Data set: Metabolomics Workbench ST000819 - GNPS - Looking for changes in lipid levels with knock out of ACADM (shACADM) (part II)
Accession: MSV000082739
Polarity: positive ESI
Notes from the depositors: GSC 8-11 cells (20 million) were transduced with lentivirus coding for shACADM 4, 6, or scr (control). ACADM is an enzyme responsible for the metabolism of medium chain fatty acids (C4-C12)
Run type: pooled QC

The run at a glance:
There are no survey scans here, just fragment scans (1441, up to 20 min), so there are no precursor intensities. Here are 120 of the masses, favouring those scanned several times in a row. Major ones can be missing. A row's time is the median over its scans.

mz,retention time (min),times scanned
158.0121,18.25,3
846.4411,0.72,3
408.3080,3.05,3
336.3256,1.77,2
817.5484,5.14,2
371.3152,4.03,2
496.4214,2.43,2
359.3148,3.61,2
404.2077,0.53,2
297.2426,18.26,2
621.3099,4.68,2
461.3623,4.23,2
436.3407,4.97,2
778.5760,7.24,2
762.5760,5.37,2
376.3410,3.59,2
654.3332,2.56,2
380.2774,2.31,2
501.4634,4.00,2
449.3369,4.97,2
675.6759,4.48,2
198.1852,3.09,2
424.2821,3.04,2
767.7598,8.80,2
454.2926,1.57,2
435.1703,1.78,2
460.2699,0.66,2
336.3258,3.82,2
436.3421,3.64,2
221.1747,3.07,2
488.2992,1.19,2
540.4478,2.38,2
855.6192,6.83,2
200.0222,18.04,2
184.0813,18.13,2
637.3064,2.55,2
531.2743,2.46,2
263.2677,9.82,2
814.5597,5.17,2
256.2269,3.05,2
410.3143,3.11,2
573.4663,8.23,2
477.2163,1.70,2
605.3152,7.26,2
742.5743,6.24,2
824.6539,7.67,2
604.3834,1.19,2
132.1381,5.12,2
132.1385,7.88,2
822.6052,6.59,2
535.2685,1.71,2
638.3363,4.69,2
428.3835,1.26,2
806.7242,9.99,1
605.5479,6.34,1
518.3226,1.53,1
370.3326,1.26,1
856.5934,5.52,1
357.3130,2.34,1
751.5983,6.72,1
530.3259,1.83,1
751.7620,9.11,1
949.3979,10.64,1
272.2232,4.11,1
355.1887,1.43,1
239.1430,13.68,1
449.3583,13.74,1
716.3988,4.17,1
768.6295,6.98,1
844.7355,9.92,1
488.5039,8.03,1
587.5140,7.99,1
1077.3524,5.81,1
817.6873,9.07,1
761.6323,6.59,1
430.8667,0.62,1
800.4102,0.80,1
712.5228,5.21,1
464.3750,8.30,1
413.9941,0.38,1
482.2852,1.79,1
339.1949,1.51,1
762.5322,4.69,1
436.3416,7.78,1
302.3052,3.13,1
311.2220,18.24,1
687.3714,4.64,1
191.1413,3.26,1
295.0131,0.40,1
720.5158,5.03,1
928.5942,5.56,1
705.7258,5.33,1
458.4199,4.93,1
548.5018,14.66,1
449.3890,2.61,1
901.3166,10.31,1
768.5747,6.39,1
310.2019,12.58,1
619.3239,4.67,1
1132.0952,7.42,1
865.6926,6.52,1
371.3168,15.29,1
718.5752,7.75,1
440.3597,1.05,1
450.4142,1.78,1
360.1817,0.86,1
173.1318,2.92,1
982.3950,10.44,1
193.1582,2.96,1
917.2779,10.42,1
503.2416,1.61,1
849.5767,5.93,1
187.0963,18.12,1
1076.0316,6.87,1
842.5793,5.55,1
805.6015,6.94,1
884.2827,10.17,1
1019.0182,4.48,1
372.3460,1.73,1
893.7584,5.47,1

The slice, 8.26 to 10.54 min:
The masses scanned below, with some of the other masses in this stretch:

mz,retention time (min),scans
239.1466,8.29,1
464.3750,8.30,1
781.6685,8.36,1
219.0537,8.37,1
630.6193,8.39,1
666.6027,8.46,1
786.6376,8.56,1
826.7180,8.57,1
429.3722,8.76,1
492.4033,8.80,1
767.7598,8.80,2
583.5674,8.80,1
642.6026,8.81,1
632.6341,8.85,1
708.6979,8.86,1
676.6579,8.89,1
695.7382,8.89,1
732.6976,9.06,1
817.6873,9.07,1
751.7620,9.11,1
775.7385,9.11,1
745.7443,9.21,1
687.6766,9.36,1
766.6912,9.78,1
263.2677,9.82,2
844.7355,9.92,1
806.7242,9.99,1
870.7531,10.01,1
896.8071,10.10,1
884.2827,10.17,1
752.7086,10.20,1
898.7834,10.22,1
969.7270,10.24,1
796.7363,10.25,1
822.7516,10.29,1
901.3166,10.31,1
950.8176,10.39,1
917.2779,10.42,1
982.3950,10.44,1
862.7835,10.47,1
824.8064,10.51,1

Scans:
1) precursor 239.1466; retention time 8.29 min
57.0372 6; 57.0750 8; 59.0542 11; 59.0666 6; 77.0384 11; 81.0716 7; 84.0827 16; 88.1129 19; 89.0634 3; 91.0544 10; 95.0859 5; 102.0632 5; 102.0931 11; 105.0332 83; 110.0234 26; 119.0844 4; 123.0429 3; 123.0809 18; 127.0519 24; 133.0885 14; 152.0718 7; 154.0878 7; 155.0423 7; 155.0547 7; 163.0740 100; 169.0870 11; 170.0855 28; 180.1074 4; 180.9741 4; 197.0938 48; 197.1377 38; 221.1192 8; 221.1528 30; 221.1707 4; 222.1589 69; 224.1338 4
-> Low-mass fragments fit 95.0859 C7H11+, 91.0544 C7H7+, 77.0384 C6H5+.

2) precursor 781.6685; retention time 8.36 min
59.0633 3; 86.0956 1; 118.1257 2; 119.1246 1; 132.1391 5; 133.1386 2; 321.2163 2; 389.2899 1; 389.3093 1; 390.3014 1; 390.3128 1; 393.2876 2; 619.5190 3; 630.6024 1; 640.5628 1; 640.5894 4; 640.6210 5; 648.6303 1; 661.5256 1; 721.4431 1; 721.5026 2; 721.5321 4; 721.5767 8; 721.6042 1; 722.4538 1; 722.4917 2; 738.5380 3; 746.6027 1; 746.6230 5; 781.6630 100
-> Ion formula probably C46H89N2O7+. This ion alone may not settle the call.

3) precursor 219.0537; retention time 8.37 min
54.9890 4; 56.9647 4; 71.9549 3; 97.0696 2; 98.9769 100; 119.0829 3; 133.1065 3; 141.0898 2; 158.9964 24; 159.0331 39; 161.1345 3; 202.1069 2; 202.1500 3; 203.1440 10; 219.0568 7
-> Likely metal adduct ion. Confidence 0.60.

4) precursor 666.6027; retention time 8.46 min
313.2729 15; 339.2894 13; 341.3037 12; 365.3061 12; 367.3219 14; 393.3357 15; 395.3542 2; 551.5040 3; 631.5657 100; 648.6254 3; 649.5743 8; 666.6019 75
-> Likely formula C41H76O5 ([M+NH4]+, ion C41H80NO5+). Confidence 0.98. Class: Glycerolipids.
Assigned peaks: 313.2729 C19H37O3+ | 339.2894 C21H39O3+ | 341.3037 C21H41O3+ | 365.3061 C23H41O3+ | 367.3219 C23H43O3+ | 393.3357 C25H45O3+ | 631.5657 C41H75O4+ (H2O + NH3 lost) | 649.5743 C41H77O5+ (NH3 lost) | 666.6019 precursor

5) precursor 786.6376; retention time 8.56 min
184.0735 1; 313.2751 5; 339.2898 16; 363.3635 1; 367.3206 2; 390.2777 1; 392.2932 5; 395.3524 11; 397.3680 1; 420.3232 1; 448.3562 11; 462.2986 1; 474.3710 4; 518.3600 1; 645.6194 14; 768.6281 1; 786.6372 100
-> Ion formula C45H89NO7P+; adduct and structure open. Confidence 1.00. Class: Glycerophospholipids.
Assigned peaks: 184.0735 C5H15NO4P+ | 313.2751 C19H37O3+ | 339.2898 C21H39O3+ | 363.3635 C25H47O+ | 367.3206 C23H43O3+ | 395.3524 C25H47O3+ | 397.3680 C25H49O3+ | 448.3562 C24H51NO4P+ | 462.2986 C23H45NO6P+ | 474.3710 C26H53NO4P+ | 518.3600 C27H53NO6P+ | 645.6194 C43H81O3+ | 768.6281 C45H87NO6P+ (H2O lost) | 786.6372 precursor

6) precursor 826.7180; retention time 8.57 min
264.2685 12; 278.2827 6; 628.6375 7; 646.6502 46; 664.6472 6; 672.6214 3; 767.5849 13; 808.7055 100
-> Likely formula C49H95NO8 ([M+H]+, ion C49H96NO8+). Confidence 0.98. Class: Sphingolipids.
Assigned peaks: 264.2685 C18H34N+ | 278.2827 C19H36N+ | 628.6375 C43H82NO+ | 646.6502 C43H84NO2+ | 808.7055 C49H94NO7+ (H2O lost)

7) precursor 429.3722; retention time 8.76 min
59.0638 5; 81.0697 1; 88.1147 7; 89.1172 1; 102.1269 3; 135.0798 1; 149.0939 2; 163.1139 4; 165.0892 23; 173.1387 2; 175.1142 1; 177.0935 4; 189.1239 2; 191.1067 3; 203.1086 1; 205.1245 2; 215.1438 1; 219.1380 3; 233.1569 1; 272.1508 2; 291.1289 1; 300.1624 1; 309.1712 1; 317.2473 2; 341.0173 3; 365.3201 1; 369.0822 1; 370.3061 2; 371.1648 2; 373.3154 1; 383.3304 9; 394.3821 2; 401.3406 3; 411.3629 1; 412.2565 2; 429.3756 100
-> Ion formula C29H49O2+; adduct and structure open.

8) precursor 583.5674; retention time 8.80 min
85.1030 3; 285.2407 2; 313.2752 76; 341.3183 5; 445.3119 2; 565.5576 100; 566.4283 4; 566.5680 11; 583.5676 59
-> Ion formula C37H75O4+; adduct and structure open. Confidence 1.00. Class: Glycerolipids.
Assigned peaks: 313.2752 C19H37O3+ | 565.5576 C37H73O3+ (H2O lost) | 583.5676 precursor

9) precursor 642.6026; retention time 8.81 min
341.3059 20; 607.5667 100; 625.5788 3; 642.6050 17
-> Ion formula probably C39H80NO5+.
Assigned peaks: 341.3059 C21H41O3+ | 607.5667 C39H75O4+ (H2O + NH3 lost) | 642.6050 precursor

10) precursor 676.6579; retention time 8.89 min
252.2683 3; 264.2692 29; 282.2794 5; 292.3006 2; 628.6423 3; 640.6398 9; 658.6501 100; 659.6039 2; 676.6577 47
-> Ion formula C44H86NO3+; adduct and structure open. Confidence 1.00. Class: Sphingolipids.
Assigned peaks: 264.2692 C18H34N+ | 282.2794 C18H36NO+ | 640.6398 C44H82NO+ (2 H2O lost) | 658.6501 C44H84NO2+ (H2O lost) | 676.6577 precursor

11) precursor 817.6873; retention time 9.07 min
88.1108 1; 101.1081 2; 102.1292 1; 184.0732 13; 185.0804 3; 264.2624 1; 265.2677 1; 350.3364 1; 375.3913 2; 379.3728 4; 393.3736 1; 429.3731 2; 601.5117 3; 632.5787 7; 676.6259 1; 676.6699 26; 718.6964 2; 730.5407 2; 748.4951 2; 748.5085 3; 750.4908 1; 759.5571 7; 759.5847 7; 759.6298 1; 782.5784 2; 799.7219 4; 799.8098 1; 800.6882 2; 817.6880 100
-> Losses from the precursor: C2H8NO4P to 676.6699. Low-mass fragments fit 101.1081 C5H13N2+.

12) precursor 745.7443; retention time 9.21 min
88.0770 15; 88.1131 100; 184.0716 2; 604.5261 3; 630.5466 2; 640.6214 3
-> Low-mass fragments fit 88.1131 C5H14N+, 88.0770 C4H10NO+.

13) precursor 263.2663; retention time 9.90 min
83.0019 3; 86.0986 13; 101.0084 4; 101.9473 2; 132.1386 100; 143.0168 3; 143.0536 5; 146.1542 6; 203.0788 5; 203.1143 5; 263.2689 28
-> The ion at 132.1386 would be the monomer if this is a proton-bound dimer.

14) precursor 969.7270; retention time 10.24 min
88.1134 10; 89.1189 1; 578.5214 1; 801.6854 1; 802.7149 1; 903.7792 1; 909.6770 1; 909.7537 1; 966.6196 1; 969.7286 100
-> Ion formula probably C61H102KO6+. This ion alone may not settle the call.

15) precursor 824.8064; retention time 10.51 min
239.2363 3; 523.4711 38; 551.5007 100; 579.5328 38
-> Ion formula probably C52H106NO5+. Much of the strong signal is not assigned to this ion.

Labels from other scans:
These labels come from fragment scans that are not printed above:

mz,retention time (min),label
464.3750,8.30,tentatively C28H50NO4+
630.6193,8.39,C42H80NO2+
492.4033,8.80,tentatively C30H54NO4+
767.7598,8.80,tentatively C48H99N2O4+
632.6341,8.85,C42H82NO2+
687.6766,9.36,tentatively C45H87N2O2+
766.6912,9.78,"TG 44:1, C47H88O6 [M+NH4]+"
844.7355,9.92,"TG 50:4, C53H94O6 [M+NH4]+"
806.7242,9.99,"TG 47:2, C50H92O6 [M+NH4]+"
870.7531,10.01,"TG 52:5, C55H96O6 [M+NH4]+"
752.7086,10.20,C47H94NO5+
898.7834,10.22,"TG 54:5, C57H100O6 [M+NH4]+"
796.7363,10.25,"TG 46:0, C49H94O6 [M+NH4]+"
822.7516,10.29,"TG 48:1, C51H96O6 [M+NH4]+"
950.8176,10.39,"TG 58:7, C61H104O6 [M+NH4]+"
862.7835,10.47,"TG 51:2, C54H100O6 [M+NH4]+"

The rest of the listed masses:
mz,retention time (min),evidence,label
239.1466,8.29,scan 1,unknown
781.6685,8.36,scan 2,tentatively C46H89N2O7+
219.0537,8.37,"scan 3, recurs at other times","probably a metal adduct ion (perhaps background, or a peak's tail)"
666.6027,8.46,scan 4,probably C41H76O5 [M+NH4]+
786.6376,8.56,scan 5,C45H89NO7P+
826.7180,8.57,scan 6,probably C49H95NO8 [M+H]+
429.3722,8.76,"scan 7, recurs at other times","probably C29H49O2+ (perhaps background, or a peak's tail)"
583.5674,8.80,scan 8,C37H75O4+
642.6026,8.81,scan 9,tentatively C39H80NO5+
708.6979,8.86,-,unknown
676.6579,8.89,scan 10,C44H86NO3+
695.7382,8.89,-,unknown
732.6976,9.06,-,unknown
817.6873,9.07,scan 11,unknown
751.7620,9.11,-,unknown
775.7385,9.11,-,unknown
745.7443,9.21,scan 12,unknown
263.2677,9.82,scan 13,unknown
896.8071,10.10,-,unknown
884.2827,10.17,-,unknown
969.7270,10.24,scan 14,tentatively C61H102KO6+
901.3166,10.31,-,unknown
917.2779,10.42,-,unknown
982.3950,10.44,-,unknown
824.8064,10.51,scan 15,tentatively C52H106NO5+ (the spectrum may be mixed)